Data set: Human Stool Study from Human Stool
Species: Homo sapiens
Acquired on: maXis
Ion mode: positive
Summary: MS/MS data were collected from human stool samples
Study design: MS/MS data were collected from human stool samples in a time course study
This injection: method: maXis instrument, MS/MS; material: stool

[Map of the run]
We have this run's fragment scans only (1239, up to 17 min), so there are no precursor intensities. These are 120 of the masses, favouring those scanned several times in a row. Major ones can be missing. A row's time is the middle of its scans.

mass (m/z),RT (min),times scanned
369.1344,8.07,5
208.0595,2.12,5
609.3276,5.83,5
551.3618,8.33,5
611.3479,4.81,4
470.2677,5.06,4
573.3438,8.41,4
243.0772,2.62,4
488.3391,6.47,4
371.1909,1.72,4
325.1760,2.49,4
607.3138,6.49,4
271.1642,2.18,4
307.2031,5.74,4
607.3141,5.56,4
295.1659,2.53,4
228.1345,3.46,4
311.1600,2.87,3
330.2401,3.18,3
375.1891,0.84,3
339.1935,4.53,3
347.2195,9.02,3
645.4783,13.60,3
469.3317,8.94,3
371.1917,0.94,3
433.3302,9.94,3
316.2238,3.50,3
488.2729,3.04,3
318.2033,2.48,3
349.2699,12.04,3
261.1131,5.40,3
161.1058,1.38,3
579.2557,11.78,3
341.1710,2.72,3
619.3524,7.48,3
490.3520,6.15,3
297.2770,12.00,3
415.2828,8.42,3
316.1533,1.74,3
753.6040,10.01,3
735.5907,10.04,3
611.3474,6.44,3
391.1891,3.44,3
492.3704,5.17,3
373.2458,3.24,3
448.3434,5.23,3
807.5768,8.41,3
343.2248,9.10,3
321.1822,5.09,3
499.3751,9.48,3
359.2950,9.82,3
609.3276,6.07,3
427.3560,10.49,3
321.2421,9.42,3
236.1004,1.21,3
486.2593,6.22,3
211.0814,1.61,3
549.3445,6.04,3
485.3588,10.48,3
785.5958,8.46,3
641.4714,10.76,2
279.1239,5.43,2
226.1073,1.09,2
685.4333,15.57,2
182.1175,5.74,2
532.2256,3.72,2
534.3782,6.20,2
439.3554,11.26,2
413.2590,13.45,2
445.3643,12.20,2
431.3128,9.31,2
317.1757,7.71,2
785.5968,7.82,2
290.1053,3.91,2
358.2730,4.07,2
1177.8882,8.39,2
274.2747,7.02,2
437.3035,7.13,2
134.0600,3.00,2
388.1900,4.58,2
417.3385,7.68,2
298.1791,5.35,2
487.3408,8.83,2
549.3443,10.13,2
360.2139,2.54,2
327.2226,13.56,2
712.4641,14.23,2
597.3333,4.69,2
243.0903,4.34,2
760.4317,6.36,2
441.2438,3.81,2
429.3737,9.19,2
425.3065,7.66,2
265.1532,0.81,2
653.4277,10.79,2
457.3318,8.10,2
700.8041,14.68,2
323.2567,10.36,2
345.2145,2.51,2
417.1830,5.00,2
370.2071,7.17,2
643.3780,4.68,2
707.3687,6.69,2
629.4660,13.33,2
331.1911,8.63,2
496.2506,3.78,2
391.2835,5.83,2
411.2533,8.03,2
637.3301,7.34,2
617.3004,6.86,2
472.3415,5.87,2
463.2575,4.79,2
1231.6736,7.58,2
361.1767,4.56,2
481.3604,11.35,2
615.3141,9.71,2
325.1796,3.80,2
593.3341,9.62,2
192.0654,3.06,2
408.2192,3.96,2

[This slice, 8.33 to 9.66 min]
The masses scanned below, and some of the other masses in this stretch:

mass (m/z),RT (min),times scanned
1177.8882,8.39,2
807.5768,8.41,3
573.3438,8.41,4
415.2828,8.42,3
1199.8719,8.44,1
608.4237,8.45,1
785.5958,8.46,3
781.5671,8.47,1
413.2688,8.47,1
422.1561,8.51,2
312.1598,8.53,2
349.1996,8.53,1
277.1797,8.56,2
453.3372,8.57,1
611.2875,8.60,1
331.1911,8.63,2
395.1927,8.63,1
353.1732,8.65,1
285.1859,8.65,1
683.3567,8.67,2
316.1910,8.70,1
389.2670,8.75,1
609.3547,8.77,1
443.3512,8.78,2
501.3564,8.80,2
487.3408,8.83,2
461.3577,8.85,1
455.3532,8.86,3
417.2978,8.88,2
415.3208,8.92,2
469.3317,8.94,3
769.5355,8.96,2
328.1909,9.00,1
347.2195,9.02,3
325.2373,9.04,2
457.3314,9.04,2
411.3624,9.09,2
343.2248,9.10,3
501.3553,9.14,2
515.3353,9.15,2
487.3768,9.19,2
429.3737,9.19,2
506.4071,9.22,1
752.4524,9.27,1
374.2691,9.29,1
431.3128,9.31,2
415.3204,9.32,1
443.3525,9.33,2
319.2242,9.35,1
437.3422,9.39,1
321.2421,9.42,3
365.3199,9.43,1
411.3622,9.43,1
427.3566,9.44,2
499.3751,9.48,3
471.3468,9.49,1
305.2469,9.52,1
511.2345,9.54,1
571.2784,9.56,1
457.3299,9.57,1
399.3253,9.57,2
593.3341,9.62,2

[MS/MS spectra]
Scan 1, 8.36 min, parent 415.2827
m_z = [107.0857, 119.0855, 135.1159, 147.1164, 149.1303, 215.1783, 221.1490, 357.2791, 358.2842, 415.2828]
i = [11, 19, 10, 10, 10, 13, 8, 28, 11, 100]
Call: C24H40NaO4+; most likely C24H40O4 as [M+Na]+. No structure assigned. Confidence 0.76.
Chance of each structure for C24H40O4 [M+Na]+:
- 0.07 Deoxycholic acid, CC(CCC(=O)O)C1CCC2C3CCC4CC(O)CCC4(C)C3CC(O)C12C
- 0.04 ChenoDeoxyCholic acid, CC(CCC(=O)O)C1CCC2C3C(O)CC4CC(O)CCC4(C)C3CCC12C
- 0.89 other

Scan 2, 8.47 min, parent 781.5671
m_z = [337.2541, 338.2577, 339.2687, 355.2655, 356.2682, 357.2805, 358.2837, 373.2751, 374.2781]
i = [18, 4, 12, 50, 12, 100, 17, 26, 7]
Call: Composition C48H77O8+; not identified further. Confidence 0.98.
Chance of each structure:
- 0.10 7alpha-hydroxy-3-oxo-5beta-cholan-24-oate, CC(CCC(=O)O)C1CCC2C3C(O)CC4CC(=O)CCC4(C)C3CCC12C as [2M+H]+
- 0.05 CC(CCC(=O)O)C1CCC2C3C(O)CC4CC(OC(=O)CCC(C)C5CCC6C7C(O)CC8CC(O)CCC8(C)C7CC(=O)C56C)CCC4(C)C3CCC12C as [M+H]+
- 0.04 12alpha-hydroxy-3-oxo-5beta-cholan-24-oate, CC(CCC(=O)O)C1CCC2C3CCC4CC(=O)CCC4(C)C3CC(O)C12C as [2M+H]+
- 0.81 other

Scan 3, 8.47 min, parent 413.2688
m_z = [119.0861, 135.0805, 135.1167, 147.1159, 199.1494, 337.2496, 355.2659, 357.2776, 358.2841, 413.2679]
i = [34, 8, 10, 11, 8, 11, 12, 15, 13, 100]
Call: Tentative composition C24H38NaO4+. Confidence 0.57. Likely class: Steroids and steroid derivatives.
Chance of each structure for C24H38O4 [M+Na]+:
- 0.10 12-Ketolithocholic acid, CC(CCC(=O)O)C1CCC2C3CCC4CC(O)CCC4(C)C3CC(=O)C12C
- 0.90 other

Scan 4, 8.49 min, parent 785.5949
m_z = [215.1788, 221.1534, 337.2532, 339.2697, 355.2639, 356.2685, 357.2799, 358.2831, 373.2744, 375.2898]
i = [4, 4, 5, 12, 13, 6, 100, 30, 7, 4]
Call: Elutes with scan 1, and together they fit one molecule, C24H40O4, as [M+Na]+ there and [2M+H]+ here. So this ion is probably C48H81O8+.

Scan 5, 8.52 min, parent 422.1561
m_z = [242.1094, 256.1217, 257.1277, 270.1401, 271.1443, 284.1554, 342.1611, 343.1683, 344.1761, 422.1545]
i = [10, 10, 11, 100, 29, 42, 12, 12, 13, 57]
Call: Tentatively CC(C)c1nc(N(C)S(C)(=O)=O)nc(-c2ccc(F)cc2)c1C=CC1OCCO1 or a related isomer (C20H24FN3O4S, [M+H]+). Confidence 0.52.

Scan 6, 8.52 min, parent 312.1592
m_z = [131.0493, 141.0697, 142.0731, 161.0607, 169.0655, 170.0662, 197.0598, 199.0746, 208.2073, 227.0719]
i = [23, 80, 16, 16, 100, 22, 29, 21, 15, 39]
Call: Tentative composition C19H22NO3+. This scan alone may not settle the call. Confidence 0.73.

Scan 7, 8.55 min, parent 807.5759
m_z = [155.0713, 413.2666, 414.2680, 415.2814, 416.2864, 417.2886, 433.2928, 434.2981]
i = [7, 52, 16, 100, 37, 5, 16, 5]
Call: Elutes with scan 1, and together they fit one molecule, C24H40O4, as [M+Na]+ there and [2M+Na]+ here. That would make the ion C48H80NaO8+.

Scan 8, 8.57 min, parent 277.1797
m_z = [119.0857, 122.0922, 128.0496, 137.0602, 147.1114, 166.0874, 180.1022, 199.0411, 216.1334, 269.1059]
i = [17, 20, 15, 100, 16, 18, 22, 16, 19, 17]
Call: Composition C17H25O3+; not identified further. This scan alone may not settle the call. Much of the strong signal is not assigned to this ion.

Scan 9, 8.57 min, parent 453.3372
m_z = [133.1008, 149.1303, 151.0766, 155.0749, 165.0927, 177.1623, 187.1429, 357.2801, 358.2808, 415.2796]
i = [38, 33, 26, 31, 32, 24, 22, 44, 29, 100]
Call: Tentative composition C30H45O3+. Much of the strong signal is not assigned to this ion.

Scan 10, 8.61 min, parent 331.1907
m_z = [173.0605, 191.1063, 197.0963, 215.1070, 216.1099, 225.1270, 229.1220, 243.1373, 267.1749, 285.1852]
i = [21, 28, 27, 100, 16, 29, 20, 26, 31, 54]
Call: Precursor loses CH2O2 to 285.1852, CH2O2 + H2O to 267.1749. Tentatively Carnosol, CC(C)c1cc2c(c(O)c1O)C13CCCC(C)(C)C1CC2OC3=O (C20H26O4, [M+H]+). Confidence 0.63. Likely class: Prenol lipids.
Chance of each structure for C20H26O4 [M+H]+:
- 0.63 Carnosol, CC(C)c1cc2c(c(O)c1O)C13CCCC(C)(C)C1CC2OC3=O
- 0.05 CC(C)c1cc2c(c(O)c1O)C1C3CCC(C)(C)C1CC2OC3=O
- 0.04 CC(C)c1cc(O)c2c(c1O)C1CC3C(C)(C)CCCC23C(=O)O1
- 0.03 CC(C)C1=CC(=O)C2=C(CCC3C(C)(C)CCCC23C(=O)O)C1=O
- 0.25 other

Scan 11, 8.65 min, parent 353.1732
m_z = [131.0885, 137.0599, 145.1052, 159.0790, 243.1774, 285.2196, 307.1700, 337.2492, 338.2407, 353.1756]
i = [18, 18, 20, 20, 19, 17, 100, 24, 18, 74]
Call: Elutes with scan 10, and together they fit one molecule, C20H26O4, as [M+H]+ there and [M+Na]+ here. That would make the ion C20H26NaO4+.

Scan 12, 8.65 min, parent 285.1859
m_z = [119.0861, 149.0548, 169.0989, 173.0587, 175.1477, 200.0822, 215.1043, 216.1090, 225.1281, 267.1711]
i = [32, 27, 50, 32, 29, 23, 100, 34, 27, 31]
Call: Tentative composition C19H25O2+. Much of the strong signal is not assigned to this ion.

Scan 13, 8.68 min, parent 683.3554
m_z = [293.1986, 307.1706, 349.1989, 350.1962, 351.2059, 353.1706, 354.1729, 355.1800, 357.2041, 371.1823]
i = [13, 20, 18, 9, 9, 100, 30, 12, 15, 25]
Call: Comes out with scan 10, and the two masses fit one molecule, C20H26O4, as [M+H]+ there and [2M+Na]+ here. Tentatively Carnosol, CC(C)c1cc2c(c(O)c1O)C13CCCC(C)(C)C1CC2OC3=O (C20H26O4, [2M+Na]+). This ion alone may not settle the call. Confidence 0.55.

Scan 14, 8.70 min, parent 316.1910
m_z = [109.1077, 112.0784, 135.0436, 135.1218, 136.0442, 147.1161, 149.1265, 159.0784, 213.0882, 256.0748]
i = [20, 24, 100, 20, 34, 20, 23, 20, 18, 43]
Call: Tentative composition C19H26NO3+. This scan alone may not settle the call. Much of the strong signal is not assigned to this ion.

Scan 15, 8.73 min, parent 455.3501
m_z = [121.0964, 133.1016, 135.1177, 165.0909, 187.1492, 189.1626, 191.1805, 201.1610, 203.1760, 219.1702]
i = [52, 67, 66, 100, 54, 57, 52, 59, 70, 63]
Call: Tentative composition C30H47O3+. Confidence 0.87.

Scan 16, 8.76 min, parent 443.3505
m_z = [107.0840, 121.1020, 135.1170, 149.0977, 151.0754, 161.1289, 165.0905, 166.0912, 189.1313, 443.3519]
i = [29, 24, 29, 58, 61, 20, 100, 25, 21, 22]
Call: Tentative composition C29H47O3+. This scan alone may not settle the call.

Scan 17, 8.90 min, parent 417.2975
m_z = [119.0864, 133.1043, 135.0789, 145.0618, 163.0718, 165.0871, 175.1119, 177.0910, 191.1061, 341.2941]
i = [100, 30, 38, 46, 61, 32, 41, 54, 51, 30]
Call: C21H41N2O6+; most likely C21H40N2O6 as [M+H]+. No structure assigned. This scan alone may not settle the call. Confidence 0.80.
Chance of each structure for C21H40N2O6 [M+H]+:
- 0.09 CCCCCCCCCCCCCC(O)CC(=O)NCC(=O)NC(CO)C(=O)O (in silico)
- 0.05 CC(C)CCCCCCCCCCC(O)CC(=O)NCC(=O)NC(CO)C(=O)O (in silico)
- 0.86 other

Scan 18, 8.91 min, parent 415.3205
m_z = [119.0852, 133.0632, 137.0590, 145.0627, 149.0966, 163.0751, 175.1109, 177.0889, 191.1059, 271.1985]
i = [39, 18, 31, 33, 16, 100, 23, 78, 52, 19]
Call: Tentative composition C27H43O3+. Confidence 0.77.

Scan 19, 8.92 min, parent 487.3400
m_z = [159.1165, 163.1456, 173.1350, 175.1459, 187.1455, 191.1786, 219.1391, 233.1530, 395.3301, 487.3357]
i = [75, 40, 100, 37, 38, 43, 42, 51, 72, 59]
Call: Tentative composition C30H47O5+. Confidence 0.64.

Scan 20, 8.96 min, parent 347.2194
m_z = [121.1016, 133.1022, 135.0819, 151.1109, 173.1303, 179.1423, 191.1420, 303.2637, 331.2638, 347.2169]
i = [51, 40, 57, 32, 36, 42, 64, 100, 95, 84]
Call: Tentative composition C21H31O4+. This scan alone may not settle the call. Confidence 0.64.

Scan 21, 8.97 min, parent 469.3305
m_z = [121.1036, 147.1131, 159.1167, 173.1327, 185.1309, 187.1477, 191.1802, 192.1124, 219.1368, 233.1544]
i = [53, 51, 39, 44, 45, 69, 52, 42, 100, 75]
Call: Tentative composition C30H45O4+. Confidence 0.83.
Chance of each structure for C30H44O4 [M+H]+:
- 0.06 CC1(C)CCC23CCC4(C)C(CCC5C6(C)CC(=O)C(=O)C(C)(C)C6CCC54C)C2C1OC3=O
- 0.05 CC1(C(=O)O)CCC2(C)CCC3(C)C(=C2C1)CC(=O)C1C2(C)CCC(=O)C(C)(C)C2CCC13C
- 0.89 other

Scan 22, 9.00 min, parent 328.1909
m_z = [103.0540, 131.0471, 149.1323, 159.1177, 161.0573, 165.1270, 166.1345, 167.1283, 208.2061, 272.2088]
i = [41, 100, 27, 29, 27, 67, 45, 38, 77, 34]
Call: Tentative composition C20H26NO3+. Much of the strong signal is not assigned to this ion.

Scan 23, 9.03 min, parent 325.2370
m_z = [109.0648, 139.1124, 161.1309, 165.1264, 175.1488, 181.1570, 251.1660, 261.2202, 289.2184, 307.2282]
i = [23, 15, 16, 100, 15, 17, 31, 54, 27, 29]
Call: Precursor loses H2O to 307.2282, CH2O2 + H2O to 261.2202. Tentative composition C19H33O4+. This scan alone may not settle the call. Confidence 0.83.

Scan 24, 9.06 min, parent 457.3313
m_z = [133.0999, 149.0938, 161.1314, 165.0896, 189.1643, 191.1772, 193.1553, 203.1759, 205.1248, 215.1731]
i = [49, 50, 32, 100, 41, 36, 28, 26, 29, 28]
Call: Tentative composition C29H45O4+. Confidence 0.78.

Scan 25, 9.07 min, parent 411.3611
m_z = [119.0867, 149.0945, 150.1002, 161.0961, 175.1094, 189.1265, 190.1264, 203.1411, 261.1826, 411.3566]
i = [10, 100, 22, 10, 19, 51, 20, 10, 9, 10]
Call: A weak lead: FA 18:1 amide of lysine, C24H46N2O3, [M+H]+. Confidence 0.52.

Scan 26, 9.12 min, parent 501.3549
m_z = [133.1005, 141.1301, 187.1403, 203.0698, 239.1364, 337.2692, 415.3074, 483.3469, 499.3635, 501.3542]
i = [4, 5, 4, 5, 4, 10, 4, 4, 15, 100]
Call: Precursor loses H2O to 483.3469. Tentative composition C31H49O5+. This scan alone may not settle the call.

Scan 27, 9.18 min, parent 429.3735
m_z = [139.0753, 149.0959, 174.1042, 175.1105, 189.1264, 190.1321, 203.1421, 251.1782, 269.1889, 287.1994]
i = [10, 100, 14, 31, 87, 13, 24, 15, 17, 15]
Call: Tentative composition C29H49O2+. This scan alone may not settle the call. Confidence 0.83.

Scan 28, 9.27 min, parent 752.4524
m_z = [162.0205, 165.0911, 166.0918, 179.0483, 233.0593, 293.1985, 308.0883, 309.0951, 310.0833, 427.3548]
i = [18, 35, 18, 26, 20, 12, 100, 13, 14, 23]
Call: C39H66N3O9S+; most likely C39H65N3O9S as [M+H]+. No structure assigned. This scan alone may not settle the call. Confidence 0.77.

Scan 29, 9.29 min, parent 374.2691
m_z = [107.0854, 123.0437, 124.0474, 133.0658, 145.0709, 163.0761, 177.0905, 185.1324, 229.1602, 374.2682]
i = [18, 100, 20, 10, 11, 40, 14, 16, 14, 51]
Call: Tentative composition C23H36NO3+. Confidence 0.66.

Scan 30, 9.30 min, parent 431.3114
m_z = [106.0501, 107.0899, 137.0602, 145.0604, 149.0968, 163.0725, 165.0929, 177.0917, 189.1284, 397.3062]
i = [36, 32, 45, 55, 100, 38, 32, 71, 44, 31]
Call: C22H43N2O6+; most likely C22H42N2O6 as [M+H]+. No structure assigned. Confidence 0.86. Likely class: Carboxylic acids and derivatives. This scan alone may not settle the call.
Chance of each structure for C22H42N2O6 [M+H]+:
- 0.24 N-3-hydroxy-13-methyl-hexadecanoyl glycyl-serine, CC(C)CCCCCCCCCCCC(O)CC(=O)NCC(=O)NC(CO)C(=O)O
- 0.04 CCCCCCCCCCCCCCC(O)CC(=O)NCC(=O)NC(CO)C(=O)O (in silico)
- 0.72 other

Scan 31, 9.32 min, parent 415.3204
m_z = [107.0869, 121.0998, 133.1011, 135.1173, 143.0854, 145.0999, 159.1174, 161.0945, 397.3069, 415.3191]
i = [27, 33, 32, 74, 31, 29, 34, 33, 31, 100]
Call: Precursor loses H2O to 397.3069. Tentative composition C27H43O3+. Confidence 0.84.

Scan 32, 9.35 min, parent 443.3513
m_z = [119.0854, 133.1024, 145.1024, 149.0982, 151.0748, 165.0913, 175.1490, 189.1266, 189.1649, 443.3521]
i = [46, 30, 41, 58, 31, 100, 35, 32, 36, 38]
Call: Tentative composition C29H47O3+. Confidence 0.53.

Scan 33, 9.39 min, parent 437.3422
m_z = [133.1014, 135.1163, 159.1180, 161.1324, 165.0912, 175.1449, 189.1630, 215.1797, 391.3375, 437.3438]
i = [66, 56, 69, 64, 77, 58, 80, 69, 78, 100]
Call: Composition C30H45O2+; not identified further. Confidence 1.00. Likely class: Prenol lipids.

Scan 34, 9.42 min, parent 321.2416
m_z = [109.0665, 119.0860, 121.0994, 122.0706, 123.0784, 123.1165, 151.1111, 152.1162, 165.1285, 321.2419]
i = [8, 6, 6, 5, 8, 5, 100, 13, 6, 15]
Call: Tentatively 11-(3,4-dimethyl-5-propylfuran-2-yl)undec-10-enoic acid, CCCc1oc(C=CCCCCCCCCC(=O)O)c(C)c1C or a related isomer (C20H32O3, [M+H]+). Confidence 0.57.

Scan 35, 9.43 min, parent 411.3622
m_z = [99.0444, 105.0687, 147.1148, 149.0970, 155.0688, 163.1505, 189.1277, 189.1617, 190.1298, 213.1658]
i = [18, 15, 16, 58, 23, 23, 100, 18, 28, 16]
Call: Tentative composition C29H47O+.

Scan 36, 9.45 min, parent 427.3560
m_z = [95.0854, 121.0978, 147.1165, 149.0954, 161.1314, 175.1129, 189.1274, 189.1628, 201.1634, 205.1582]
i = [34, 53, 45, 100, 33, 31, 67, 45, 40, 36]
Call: Tentative composition C29H47O2+. Confidence 0.90.

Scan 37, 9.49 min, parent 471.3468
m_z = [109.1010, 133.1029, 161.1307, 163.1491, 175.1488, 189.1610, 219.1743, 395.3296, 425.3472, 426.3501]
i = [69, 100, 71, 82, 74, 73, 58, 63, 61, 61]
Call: C30H47O4+; most likely C30H46O4 as [M+H]+. No structure assigned. Confidence 0.82.
Chance of each structure for C30H46O4 [M+H]+:
- 0.06 CC1(C)CCC2(C(=O)O)CCC3(C)C(=CCC4C5(C)CCC(=O)C(C)(CO)C5CCC43C)C2C1
- 0.05 C=C(C)C1CCC2(C(=O)O)CCC3(C)C(CCC4C5(C)CCC(=O)C(C)(C)C5C(O)CC43C)C12
- 0.05 CC1CCC2(C(=O)O)CCC3(C=O)C(=CCC4C5(C)CCC(O)C(C)(C)C5CCC43C)C2C1C
- 0.84 other

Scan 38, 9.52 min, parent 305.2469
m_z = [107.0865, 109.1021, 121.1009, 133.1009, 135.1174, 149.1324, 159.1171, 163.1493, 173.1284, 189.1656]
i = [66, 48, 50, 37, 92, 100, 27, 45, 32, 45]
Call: Composition C20H33O2+; not identified further. Confidence 0.99.

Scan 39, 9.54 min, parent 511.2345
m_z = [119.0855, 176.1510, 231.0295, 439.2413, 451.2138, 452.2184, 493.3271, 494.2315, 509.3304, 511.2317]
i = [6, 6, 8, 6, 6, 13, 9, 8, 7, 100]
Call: Precursor loses C2H4O2 to 451.2138. Tentative composition C27H36NaO8+. This scan alone may not settle the call.

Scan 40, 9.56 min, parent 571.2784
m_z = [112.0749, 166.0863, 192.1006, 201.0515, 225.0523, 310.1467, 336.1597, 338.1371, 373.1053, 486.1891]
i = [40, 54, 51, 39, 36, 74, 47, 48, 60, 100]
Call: C34H39N2O6+; most likely C34H38N2O6 as [M+H]+. No structure assigned. Confidence 0.88. Likely class: Benzodioxoles. This scan alone may not settle the call.
Chance of each structure for C34H38N2O6 [M+H]+:
- 0.23 O=C(C1C=CC(c2ccc3c(c2)OCO3)C(C=Cc2ccc3c(c2)OCO3)C1C(=O)N1CCCCC1)N1CCCCC1
- 0.10 O=C(C1C=CC(c2ccc3c(c2)OCO3)C(C(=O)N2CCCCC2)C1C=Cc1ccc2c(c1)OCO2)N1CCCCC1
- 0.04 Pipercyclobutanamide A(rel), O=C(C=CC1C(C=Cc2ccc3c(c2)OCO3)C(C(=O)N2CCCCC2)C1c1ccc2c(c1)OCO2)N1CCCCC1
- 0.04 O=C(C=CC1C(c2ccc3c(c2)OCO3)C=CC(C(=O)N2CCCCC2)C1c1ccc2c(c1)OCO2)N1CCCCC1
- 0.59 other

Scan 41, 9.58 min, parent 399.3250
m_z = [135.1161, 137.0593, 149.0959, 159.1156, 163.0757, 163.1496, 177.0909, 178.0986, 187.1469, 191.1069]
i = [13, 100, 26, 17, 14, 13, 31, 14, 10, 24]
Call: Tentative composition C27H43O2+. Confidence 0.55.

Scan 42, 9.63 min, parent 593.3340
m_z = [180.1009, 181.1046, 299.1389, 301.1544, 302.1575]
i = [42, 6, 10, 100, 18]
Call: Composition C33H45N4O6+; not identified further. Confidence 1.00. Likely class: Tetrapyrroles and derivatives.

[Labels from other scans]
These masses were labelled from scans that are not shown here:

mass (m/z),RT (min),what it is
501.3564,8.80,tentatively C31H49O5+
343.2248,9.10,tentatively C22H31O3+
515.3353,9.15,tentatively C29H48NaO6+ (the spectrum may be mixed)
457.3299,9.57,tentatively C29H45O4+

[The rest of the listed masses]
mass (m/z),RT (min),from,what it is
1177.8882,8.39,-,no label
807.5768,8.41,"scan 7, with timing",probably [2M+Na]+ of the molecule that gives 415.2828 (C24H40O4)
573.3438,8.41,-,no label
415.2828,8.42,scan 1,probably C24H40O4 [M+Na]+
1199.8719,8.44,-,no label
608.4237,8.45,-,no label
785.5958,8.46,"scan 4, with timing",probably [2M+H]+ of the molecule that gives 415.2828 (C24H40O4)
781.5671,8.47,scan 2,C48H77O8+
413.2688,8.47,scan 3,tentatively C24H38NaO4+
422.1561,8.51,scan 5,"tentatively CC(C)c1nc(N(C)S(C)(=O)=O)nc(-c2ccc(F)cc2)c1C=CC1OCCO1 or an isomer, C20H24FN3O4S [M+H]+"
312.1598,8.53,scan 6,tentatively C19H22NO3+
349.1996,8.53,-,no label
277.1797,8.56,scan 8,probably C17H25O3+ (the spectrum may be mixed)
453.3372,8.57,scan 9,tentatively C30H45O3+ (the spectrum may be mixed)
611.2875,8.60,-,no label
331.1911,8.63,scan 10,"tentatively Carnosol, C20H26O4 [M+H]+"
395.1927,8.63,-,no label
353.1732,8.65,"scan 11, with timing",probably [M+Na]+ of the molecule that gives 331.1911 (tentatively Carnosol)
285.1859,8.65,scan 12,tentatively C19H25O2+ (the spectrum may be mixed)
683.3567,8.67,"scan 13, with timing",probably [2M+Na]+ of the molecule that gives 331.1911 (tentatively Carnosol)
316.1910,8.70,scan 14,tentatively C19H26NO3+ (the spectrum may be mixed)
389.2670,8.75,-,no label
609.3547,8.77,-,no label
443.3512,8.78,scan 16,tentatively C29H47O3+
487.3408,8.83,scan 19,tentatively C30H47O5+
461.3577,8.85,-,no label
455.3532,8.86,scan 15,tentatively C30H47O3+
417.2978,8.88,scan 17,probably C21H40N2O6 [M+H]+
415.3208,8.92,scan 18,tentatively C27H43O3+
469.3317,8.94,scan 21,tentatively C30H45O4+
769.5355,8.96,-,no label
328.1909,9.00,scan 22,tentatively C20H26NO3+ (the spectrum may be mixed)
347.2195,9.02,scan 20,tentatively C21H31O4+
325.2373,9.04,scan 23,tentatively C19H33O4+
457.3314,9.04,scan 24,tentatively C29H45O4+
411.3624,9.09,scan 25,"tentatively FA 18:1 amide of lysine, C24H46N2O3 [M+H]+"
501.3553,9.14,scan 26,tentatively C31H49O5+
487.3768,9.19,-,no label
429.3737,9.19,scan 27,tentatively C29H49O2+
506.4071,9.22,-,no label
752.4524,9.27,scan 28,probably C39H65N3O9S [M+H]+
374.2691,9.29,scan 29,tentatively C23H36NO3+
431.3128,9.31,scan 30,probably C22H42N2O6 [M+H]+
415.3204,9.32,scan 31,tentatively C27H43O3+
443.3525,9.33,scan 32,tentatively C29H47O3+
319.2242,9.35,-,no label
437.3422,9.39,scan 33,C30H45O2+
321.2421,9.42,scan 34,"tentatively 11-(3,4-dimethyl-5-propylfuran-2-yl)undec-10-enoic acid or an isomer, C20H32O3 [M+H]+"
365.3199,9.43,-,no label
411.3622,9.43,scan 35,tentatively C29H47O+
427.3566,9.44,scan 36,tentatively C29H47O2+
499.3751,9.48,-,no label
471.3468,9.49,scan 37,probably C30H46O4 [M+H]+
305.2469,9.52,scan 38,C20H33O2+
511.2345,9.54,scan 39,tentatively C27H36NaO8+
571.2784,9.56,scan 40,probably C34H38N2O6 [M+H]+
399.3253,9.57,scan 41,tentatively C27H43O2+
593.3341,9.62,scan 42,C33H45N4O6+

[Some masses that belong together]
- At 8.42 min, 3 masses probably come from one molecule, C24H40O4: 415.2828 [M+Na]+, 785.5958 [2M+H]+ and 807.5768 [2M+Na]+.
- At 8.63 min, 3 masses probably come from one molecule, tentatively Carnosol (C20H26O4): 331.1911 [M+H]+, 353.1732 [M+Na]+ and 683.3567 [2M+Na]+.